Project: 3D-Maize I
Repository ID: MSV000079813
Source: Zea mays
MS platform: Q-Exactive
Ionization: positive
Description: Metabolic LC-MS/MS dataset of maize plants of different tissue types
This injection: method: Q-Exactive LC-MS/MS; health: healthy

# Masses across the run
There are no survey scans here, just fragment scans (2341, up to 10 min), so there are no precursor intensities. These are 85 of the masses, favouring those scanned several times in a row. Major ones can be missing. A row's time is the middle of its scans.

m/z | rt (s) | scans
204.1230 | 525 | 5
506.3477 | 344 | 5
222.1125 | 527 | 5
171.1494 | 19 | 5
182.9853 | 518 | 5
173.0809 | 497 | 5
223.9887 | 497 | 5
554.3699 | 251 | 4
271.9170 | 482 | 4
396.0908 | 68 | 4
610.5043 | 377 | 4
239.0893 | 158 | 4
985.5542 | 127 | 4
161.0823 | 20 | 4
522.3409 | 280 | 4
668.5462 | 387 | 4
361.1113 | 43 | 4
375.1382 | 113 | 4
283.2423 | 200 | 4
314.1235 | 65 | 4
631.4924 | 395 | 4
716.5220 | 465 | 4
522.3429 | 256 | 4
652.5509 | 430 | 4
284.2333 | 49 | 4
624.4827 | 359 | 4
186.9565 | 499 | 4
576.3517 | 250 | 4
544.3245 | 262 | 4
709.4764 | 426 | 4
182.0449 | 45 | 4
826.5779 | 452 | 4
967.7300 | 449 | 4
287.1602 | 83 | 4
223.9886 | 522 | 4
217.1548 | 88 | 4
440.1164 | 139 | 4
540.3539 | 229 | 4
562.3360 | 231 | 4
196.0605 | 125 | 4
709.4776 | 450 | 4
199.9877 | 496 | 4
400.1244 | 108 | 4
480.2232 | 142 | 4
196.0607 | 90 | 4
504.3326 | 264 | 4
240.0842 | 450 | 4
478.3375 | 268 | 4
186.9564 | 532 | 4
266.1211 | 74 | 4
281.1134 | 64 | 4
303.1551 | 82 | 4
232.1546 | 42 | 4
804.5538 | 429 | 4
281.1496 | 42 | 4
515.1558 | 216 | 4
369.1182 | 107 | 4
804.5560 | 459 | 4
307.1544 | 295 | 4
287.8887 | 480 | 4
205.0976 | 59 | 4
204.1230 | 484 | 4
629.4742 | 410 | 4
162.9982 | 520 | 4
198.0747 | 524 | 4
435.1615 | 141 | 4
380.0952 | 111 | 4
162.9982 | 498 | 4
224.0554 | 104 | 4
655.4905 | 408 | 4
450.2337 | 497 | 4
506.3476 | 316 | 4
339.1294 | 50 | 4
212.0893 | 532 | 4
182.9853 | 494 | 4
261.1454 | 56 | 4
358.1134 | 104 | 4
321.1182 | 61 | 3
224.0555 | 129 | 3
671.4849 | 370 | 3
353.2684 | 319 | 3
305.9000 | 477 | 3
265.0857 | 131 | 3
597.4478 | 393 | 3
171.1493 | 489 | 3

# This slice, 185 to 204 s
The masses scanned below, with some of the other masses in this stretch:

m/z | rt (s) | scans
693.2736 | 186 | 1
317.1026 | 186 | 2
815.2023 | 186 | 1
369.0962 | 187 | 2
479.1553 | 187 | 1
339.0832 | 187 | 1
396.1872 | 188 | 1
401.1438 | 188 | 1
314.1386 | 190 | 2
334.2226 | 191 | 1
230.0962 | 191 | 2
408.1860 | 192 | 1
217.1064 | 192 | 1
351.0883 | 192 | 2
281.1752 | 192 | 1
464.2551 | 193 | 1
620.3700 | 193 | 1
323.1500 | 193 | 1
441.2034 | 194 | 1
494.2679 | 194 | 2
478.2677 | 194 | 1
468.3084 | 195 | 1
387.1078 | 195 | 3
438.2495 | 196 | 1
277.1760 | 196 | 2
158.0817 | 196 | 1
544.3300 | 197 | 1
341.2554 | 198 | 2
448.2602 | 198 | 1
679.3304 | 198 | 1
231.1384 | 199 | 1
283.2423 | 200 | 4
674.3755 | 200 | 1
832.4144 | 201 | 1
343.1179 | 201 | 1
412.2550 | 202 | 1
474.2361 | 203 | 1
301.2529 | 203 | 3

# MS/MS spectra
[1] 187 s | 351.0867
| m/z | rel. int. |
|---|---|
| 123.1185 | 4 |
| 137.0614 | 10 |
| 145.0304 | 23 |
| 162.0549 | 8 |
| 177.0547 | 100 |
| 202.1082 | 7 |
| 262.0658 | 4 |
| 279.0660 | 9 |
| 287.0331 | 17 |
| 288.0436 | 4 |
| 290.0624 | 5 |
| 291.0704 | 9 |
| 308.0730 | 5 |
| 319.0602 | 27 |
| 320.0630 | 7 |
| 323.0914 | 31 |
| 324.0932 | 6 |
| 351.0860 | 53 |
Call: Tentative composition C20H15O6+.
Peaks: m/z 177.0547 C10H9O3+ (C10H6O3 lost) | m/z 279.0660 C17H11O4+ (C3H4O2 lost) | m/z 319.0602 C19H11O5+ (CH4O lost) | m/z 323.0914 C19H15O5+ (CO lost) | m/z 351.0860 C20H15O6+ precursor

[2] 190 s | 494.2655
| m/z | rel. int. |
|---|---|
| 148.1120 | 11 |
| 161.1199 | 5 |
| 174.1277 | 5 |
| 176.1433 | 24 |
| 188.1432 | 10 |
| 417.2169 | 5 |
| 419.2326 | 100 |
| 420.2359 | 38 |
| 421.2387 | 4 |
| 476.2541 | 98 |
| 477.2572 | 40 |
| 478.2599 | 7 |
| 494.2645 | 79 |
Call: [M+H]+, C28H35N3O5, CN1C(=O)C23CC4C1(CN2CCC3(C)O)CC1(C(=O)Nc2c1ccc1c2OC=CC(C)(C)O1)C4(C)C, Paraherquamide [level 2]. Compound class: Azaspirodecane derivatives.
Peaks: m/z 148.1120 C10H14N+ | m/z 174.1277 C12H16N+ | m/z 176.1433 C12H18N+ | m/z 188.1432 C13H18N+ | m/z 417.2169 C26H29N2O3+ (C2H7NO2 lost) | m/z 419.2326 C26H31N2O3+ (C2H5NO2 lost) | m/z 476.2541 C28H34N3O4+ (H2O lost) | m/z 494.2645 C28H36N3O5+ precursor

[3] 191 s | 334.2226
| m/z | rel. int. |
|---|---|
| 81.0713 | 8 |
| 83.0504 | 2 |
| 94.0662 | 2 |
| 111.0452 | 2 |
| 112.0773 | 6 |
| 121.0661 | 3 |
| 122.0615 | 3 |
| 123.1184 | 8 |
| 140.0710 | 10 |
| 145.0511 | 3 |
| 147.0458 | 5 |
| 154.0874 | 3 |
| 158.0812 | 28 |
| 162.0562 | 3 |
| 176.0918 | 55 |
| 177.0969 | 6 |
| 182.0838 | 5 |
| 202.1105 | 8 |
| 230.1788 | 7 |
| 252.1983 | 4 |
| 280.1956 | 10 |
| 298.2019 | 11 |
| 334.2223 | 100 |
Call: Likely formula C16H31NO6 ([M+H]+, ion C16H32NO6+).
Ranked candidates for C16H31NO6 [M+H]+: CCCCCCCCC(=O)N(C)C1C(O)OC(CO)C(O)C1O, p=14% | CCCCCCCCC(=O)OC1OC(CO)C(O)C(O)C1NC, p=6% | other, p=80%
Peaks: m/z 94.0662 C6H8N+ | m/z 111.0452 C6H7O2+ | m/z 140.0710 C7H10NO2+ | m/z 154.0874 C8H12NO2+ | m/z 158.0812 C7H12NO3+ (C9H20O3 lost) | m/z 162.0562 C9H8NO2+ | m/z 176.0918 C7H14NO4+ (C9H18O2 lost) | m/z 298.2019 C16H28NO4+ (2 H2O lost) | m/z 334.2223 C16H32NO6+ precursor

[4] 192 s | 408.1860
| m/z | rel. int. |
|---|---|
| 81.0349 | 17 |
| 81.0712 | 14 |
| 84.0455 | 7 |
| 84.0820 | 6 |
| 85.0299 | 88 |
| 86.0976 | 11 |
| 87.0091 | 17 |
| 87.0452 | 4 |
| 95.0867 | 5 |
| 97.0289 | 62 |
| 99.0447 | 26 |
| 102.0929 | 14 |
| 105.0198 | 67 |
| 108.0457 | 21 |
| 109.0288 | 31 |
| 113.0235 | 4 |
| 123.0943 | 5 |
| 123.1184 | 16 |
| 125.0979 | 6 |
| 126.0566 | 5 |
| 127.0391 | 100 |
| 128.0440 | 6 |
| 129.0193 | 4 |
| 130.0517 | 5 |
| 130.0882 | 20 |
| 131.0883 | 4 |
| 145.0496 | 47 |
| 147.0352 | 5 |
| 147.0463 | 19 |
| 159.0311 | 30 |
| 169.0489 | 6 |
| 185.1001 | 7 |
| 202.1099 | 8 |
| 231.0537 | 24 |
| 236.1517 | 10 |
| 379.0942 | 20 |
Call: Tentative composition C17H30NO10+. This ion alone may not settle the call.

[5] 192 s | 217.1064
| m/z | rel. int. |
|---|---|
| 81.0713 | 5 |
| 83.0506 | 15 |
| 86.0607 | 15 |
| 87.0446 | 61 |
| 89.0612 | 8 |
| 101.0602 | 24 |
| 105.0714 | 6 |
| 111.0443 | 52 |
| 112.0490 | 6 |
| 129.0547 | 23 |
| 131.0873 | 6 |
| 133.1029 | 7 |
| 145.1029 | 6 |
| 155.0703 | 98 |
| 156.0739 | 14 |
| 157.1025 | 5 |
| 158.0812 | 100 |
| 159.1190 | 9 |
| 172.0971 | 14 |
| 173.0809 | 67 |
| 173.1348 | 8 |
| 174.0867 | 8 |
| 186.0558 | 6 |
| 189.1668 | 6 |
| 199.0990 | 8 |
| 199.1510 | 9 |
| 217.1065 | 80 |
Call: Tentative composition C10H17O5+. The call may need more than this one scan.
Ranked candidates for C10H16O5 [M+H]+: Lactone G (AA-DEG), O=C1CCCCC(=O)OCCOCCO1, p=39% | other, p=61%
Peaks: m/z 87.0446 C4H7O2+ (C6H10O3 lost) | m/z 101.0602 C5H9O2+ (C5H8O3 lost) | m/z 111.0443 C6H7O2+ (C4H10O3 lost) | m/z 129.0547 C6H9O3+ (C4H8O2 lost) | m/z 155.0703 C8H11O3+ (C2H6O2 lost) | m/z 173.0809 C8H13O4+ (C2H4O lost) | m/z 217.1065 C10H17O5+ precursor

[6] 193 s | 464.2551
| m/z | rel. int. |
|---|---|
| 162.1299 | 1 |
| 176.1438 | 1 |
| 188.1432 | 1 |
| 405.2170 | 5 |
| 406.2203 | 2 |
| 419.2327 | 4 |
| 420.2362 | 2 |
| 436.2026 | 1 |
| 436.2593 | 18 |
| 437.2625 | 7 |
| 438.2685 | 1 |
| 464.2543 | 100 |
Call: Likely formula C27H33N3O4 ([M+H]+, ion C27H34N3O4+).
Ranked candidates for C27H33N3O4 [M+H]+: Paraherquamide b, CN1C(=O)C23CCCN2CC12CC1(C(=O)Nc4c1ccc1c4OC=CC(C)(C)O1)C(C)(C)C2C3, p=12% | Marcfortine B, CC1(C)C=COc2c(ccc3c2NC(=O)C32CC34CN5CCCCC5(CC3C2(C)C)C(=O)N4)O1, p=9% | C=C1COc2ccc3c(c2OC1)NC(=O)C31CC23CN4CCCCC4(CC2C1(C)C)C(=O)N3C, p=4% | other, p=75%
Peaks: m/z 176.1438 C12H18N+ | m/z 188.1432 C13H18N+ | m/z 405.2170 C25H29N2O3+ (C2H5NO lost) | m/z 419.2327 C26H31N2O3+ (CH3NO lost) | m/z 436.2593 C26H34N3O3+ (CO lost) | m/z 464.2543 C27H34N3O4+ precursor

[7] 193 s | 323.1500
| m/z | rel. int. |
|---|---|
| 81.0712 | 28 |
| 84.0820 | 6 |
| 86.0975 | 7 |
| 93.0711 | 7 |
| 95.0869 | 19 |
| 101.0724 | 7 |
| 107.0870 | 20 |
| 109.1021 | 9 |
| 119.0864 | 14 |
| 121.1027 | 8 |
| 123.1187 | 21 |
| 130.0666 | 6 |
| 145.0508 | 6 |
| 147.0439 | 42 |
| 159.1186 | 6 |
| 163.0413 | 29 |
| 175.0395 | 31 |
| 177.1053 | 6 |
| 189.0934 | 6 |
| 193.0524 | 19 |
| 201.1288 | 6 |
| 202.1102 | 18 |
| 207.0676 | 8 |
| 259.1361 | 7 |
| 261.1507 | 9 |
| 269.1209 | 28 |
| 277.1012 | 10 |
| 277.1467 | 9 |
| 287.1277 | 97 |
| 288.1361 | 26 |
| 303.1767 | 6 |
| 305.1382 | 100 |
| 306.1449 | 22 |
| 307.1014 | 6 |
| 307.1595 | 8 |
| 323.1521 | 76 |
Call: Candidate ion formulas, none certain: C17H23O6+ 0.66. The first would be C17H22O6 as [M+H]+. Under C17H23O6+: assigned ions: 305.1382 C17H21O5+, 287.1277 C17H19O4+, 201.1288 C14H17O+, 175.0395 C10H7O3+, 147.0439 C9H7O2+, 145.0508 C6H9O4+, 119.0864 C9H11+, 109.1021 C8H13+. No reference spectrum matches.

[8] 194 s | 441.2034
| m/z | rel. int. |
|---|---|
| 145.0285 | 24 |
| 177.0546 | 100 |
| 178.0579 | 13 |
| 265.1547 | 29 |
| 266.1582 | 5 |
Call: Neutral formula C24H28N2O6 ([M+H]+); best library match Diferuloyl putrescine, SMILES COc1cc(C=CC(=O)NCCCCNC(=O)C=Cc2ccc(O)c(OC)c2)ccc1O. Class: Benzenoids > Phenols.
Peaks: m/z 145.0285 C9H5O2+ | m/z 177.0546 C10H9O3+ feruloyl acylium | m/z 265.1547 C14H21N2O3+ (piece *NCCCCNC(=O)C=Cc1ccc(O)c(OC)c1)

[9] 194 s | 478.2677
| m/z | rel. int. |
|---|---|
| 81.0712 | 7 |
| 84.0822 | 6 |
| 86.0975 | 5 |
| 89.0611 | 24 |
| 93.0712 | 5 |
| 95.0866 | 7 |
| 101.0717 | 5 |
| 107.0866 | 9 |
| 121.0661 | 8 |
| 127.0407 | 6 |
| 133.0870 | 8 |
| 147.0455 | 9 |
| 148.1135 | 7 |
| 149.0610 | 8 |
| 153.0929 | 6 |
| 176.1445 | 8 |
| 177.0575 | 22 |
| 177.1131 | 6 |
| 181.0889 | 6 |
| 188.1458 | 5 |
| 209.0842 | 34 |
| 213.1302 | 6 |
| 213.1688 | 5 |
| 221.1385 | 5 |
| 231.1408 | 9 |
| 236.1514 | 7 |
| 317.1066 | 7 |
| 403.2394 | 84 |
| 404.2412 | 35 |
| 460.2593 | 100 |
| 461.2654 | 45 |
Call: Losses from the precursor: H2O to 460.2593. By mass alone: 101.0717 C4H9N2O+. No confident formula. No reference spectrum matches.

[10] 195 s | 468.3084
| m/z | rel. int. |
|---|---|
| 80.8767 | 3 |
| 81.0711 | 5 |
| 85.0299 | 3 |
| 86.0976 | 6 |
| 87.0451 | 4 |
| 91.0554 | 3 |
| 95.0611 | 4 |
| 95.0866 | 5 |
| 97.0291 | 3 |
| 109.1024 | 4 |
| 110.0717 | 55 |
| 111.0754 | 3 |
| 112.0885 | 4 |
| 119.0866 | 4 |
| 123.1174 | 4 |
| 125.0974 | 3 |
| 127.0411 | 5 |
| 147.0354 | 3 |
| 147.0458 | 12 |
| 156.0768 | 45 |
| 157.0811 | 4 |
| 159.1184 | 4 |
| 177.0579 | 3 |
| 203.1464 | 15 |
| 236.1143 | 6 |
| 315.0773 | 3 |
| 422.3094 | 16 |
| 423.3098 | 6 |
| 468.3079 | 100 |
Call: Tentative composition C24H42N3O6+. A better scan would help confirm this.
Peaks: m/z 81.0711 C6H9+ | m/z 86.0976 C5H12N+ | m/z 87.0451 C4H7O2+ | m/z 91.0554 C7H7+ | m/z 95.0611 C5H7N2+ | m/z 95.0866 C7H11+ | m/z 97.0291 C5H5O2+ | m/z 109.1024 C8H13+ | m/z 110.0717 C5H8N3+ | m/z 119.0866 C9H11+ | m/z 125.0974 C8H13O+ | m/z 156.0768 C6H10N3O2+ | m/z 236.1143 C9H18NO6+ | m/z 468.3079 C24H42N3O6+ precursor

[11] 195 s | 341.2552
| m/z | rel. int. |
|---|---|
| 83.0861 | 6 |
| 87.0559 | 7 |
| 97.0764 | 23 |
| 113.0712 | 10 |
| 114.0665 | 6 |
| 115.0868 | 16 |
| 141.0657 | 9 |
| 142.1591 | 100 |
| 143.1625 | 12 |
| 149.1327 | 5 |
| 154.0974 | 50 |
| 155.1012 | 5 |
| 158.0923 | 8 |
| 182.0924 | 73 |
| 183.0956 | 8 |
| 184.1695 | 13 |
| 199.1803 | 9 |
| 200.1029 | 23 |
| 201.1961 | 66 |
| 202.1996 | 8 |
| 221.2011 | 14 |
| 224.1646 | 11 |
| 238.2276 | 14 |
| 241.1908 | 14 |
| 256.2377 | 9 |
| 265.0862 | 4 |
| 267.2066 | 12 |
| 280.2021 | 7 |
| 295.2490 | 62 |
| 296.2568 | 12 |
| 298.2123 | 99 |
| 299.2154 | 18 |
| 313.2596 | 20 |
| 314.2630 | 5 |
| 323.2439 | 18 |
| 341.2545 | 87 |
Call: Best formula C17H32N4O3 as [M+H]+; not identified further.
Peaks: m/z 83.0861 C6H11+ | m/z 87.0559 C3H7N2O+ | m/z 97.0764 C5H9N2+ | m/z 113.0712 C5H9N2O+ | m/z 114.0665 C4H8N3O+ | m/z 115.0868 C5H11N2O+ | m/z 141.0657 C6H9N2O2+ | m/z 142.1591 C9H20N+ (C8H13N3O3 lost) | m/z 149.1327 C11H17+ (C6H16N4O3 lost) | m/z 154.0974 C7H12N3O+ (C10H21NO2 lost) | m/z 158.0923 C6H12N3O2+ (C11H21NO lost) | m/z 182.0924 C8H12N3O2+ (C9H21NO lost) | m/z 184.1695 C11H22NO+ (C6H11N3O2 lost) | m/z 199.1803 C11H23N2O+ (C6H10N2O2 lost) | m/z 200.1029 C8H14N3O3+ (C9H19N lost) | m/z 201.1961 C11H25N2O+ (C6H8N2O2 lost) | m/z 221.2011 C14H25N2+ (C3H8N2O3 lost) | m/z 224.1646 C13H22NO2+ (C4H11N3O lost) | m/z 238.2276 C14H28N3+ (C3H5NO3 lost) | m/z 241.1908 C13H25N2O2+ (C4H8N2O lost) | m/z 267.2066 C15H27N2O2+ (C2H6N2O lost) | m/z 280.2021 C15H26N3O2+ (C2H7NO lost) | m/z 295.2490 C16H31N4O+ (CH2O2 lost) | m/z 298.2123 C15H28N3O3+ (C2H5N lost) | m/z 313.2596 C16H33N4O2+ (CO lost) | m/z 323.2439 C17H31N4O2+ (H2O lost) | m/z 341.2545 C17H33N4O3+ precursor

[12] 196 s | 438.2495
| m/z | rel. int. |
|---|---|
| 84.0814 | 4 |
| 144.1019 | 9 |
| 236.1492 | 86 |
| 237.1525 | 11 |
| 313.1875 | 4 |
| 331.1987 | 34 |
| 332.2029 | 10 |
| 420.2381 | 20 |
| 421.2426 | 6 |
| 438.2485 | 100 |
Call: Candidate ion formulas, none certain: C23H36NO7+ 0.86. The first would be C23H35NO7 as [M+H]+. Under C23H36NO7+: assigned product ions: 420.2381 C23H34NO6+, 236.1492 C10H22NO5+, 144.1019 C7H14NO2+, 84.0814 C5H10N+. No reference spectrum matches.

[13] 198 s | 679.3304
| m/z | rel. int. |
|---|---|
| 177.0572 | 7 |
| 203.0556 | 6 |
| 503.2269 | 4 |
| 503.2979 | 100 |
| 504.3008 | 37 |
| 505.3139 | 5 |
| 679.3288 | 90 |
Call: Likely formula C33H52O13 ([M+Na]+, ion C33H52NaO13+).
Peaks: m/z 203.0556 C8H11O6+ | m/z 503.2269 C25H36NaO9+ (C8H16O4 lost) | m/z 503.2979 C27H44NaO7+ (C6H8O6 lost) | m/z 505.3139 C27H46NaO7+ (C6H6O6 lost) | m/z 679.3288 C33H52NaO13+ precursor

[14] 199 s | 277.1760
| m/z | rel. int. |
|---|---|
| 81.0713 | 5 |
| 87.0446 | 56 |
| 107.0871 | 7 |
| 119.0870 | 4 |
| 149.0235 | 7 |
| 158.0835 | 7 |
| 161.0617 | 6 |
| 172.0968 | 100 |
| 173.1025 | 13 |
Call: Tentative composition C12H25N2O5+. A better scan would help confirm this.
Peaks: m/z 87.0446 C4H7O2+ (C8H18N2O3 lost) | m/z 149.0235 C8H5O3+ | m/z 172.0968 C8H14NO3+ (C4H11NO2 lost)

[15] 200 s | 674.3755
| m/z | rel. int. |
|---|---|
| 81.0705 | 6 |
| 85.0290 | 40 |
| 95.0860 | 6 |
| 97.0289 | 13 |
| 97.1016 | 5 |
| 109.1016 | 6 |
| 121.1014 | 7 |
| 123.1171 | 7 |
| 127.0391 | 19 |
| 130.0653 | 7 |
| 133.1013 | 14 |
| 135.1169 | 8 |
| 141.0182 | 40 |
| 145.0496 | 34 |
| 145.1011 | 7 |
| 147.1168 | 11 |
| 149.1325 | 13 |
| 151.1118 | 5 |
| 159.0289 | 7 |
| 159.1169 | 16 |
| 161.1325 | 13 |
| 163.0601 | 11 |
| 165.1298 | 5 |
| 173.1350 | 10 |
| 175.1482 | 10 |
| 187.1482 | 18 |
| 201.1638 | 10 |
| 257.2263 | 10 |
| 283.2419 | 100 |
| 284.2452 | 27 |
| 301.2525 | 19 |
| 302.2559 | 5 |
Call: Appears at about the same time as scan 13, and together they fit one molecule, C33H52O13, as [M+Na]+ there and [M+NH4]+ here. So this ion is probably C33H56NO13+.
Peaks: m/z 81.0705 C6H9+ | m/z 85.0290 C4H5O2+ | m/z 95.0860 C7H11+ | m/z 97.0289 C5H5O2+ | m/z 97.1016 C7H13+ | m/z 109.1016 C8H13+ | m/z 127.0391 C6H7O3+ | m/z 133.1013 C10H13+ | m/z 135.1169 C10H15+ | m/z 141.0182 C6H5O4+ | m/z 145.0496 C6H9O4+ | m/z 145.1011 C11H13+ | m/z 147.1168 C11H15+ | m/z 149.1325 C11H17+ | m/z 151.1118 C10H15O+ | m/z 159.0289 C6H7O5+ | m/z 159.1169 C12H15+ | m/z 161.1325 C12H17+ | m/z 163.0601 C6H11O5+ | m/z 175.1482 C13H19+ | m/z 187.1482 C14H19+ | m/z 201.1638 C15H21+ | m/z 257.2263 C19H29+ | m/z 283.2419 C21H31+ | m/z 301.2525 C21H33O+

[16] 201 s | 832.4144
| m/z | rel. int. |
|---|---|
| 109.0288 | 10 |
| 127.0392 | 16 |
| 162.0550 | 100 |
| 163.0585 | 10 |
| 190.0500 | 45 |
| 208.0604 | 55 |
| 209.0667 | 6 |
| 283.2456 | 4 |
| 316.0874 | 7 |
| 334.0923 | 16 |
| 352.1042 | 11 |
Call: By mass alone: 127.0392 C6H7O3+, 109.0288 C6H5O2+. No confident formula. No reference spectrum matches.

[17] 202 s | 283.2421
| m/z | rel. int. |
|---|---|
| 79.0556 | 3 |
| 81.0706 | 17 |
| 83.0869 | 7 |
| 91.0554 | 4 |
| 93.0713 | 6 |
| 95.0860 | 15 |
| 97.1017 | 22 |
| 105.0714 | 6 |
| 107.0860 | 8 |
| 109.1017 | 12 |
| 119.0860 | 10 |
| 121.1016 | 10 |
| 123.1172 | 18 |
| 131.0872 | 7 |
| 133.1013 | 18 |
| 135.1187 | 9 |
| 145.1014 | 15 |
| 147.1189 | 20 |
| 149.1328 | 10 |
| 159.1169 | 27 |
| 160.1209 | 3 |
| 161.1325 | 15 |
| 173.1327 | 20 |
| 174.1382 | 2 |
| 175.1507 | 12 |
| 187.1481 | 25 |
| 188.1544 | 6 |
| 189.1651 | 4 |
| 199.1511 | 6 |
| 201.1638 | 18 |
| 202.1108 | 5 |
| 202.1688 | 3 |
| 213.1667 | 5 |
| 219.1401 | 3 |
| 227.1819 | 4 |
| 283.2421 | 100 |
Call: Ion formula C21H31+; adduct and structure open.
Ranked candidates for C21H34O2 [M+H-2H2O]+: C=CC1CCC2C3C(O)CC4CC(O)CCC4(C)C3CCC12C, p=12% | C=CC1CCC2C3CCC4CC(O)CCC4(C)C3CC(O)C12C, p=9% | other, p=79%
Peaks: m/z 81.0706 C6H9+ | m/z 91.0554 C7H7+ (C14H24 lost) | m/z 95.0860 C7H11+ (C14H20 lost) | m/z 97.1017 C7H13+ (C14H18 lost) | m/z 107.0860 C8H11+ (C13H20 lost) | m/z 109.1017 C8H13+ (C13H18 lost) | m/z 119.0860 C9H11+ (C12H20 lost) | m/z 133.1013 C10H13+ (C11H18 lost) | m/z 145.1014 C11H13+ (C10H18 lost) | m/z 149.1328 C11H17+ (C10H14 lost) | m/z 159.1169 C12H15+ (C9H16 lost) | m/z 161.1325 C12H17+ (C9H14 lost) | m/z 173.1327 C13H17+ (C8H14 lost) | m/z 187.1481 C14H19+ (C7H12 lost) | m/z 189.1651 C14H21+ (C7H10 lost) | m/z 201.1638 C15H21+ (C6H10 lost) | m/z 283.2421 C21H31+ precursor

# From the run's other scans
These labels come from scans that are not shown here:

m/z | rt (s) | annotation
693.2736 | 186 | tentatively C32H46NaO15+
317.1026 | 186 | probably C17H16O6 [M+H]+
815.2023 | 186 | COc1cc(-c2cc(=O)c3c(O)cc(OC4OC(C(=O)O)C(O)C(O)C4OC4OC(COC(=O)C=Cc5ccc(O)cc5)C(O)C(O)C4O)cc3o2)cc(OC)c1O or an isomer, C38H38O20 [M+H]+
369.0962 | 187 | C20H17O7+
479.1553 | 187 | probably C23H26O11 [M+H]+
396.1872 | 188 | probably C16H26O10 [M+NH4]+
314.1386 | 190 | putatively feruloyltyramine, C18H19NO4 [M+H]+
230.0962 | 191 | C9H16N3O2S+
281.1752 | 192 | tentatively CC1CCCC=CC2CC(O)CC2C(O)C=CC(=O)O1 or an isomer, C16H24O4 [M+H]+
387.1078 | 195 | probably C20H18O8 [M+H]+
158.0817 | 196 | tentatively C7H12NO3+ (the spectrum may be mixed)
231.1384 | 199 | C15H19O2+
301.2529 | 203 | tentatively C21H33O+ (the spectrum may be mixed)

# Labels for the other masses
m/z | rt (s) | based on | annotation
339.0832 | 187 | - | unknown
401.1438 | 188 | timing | probably [M+Na]+ of the molecule that gives 396.1872 (C16H26O10)
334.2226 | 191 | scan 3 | probably C16H31NO6 [M+H]+
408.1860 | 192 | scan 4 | tentatively C17H30NO10+
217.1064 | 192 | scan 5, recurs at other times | tentatively C10H17O5+ (perhaps background, or a peak's tail)
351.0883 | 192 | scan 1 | tentatively C20H15O6+
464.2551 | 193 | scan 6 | probably C27H33N3O4 [M+H]+
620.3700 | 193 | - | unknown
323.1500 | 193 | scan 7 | unknown
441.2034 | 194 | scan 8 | putatively Diferuloyl putrescine, C24H28N2O6 [M+H]+
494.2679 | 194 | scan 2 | putatively Paraherquamide, C28H35N3O5 [M+H]+
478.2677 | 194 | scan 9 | unknown
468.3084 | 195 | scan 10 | tentatively C24H42N3O6+
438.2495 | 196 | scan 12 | unknown
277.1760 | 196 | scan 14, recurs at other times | tentatively C12H25N2O5+ (perhaps background, or a peak's tail)
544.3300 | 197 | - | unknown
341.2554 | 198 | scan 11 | probably C17H32N4O3 [M+H]+
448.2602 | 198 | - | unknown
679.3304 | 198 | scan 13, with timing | probably [M+Na]+ of the molecule that gives 674.3755 (C33H52O13)
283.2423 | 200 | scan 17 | C21H31+
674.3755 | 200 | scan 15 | probably C33H52O13 [M+NH4]+
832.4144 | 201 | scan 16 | unknown
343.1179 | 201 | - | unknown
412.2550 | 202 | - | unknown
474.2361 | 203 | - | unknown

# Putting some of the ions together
- At 188 s, 2 masses probably come from one molecule, C16H26O10: 396.1872 [M+NH4]+ and 401.1438 [M+Na]+.
- At 200 s, 2 masses probably come from one molecule, C33H52O13: 674.3755 [M+NH4]+ and 679.3304 [M+Na]+.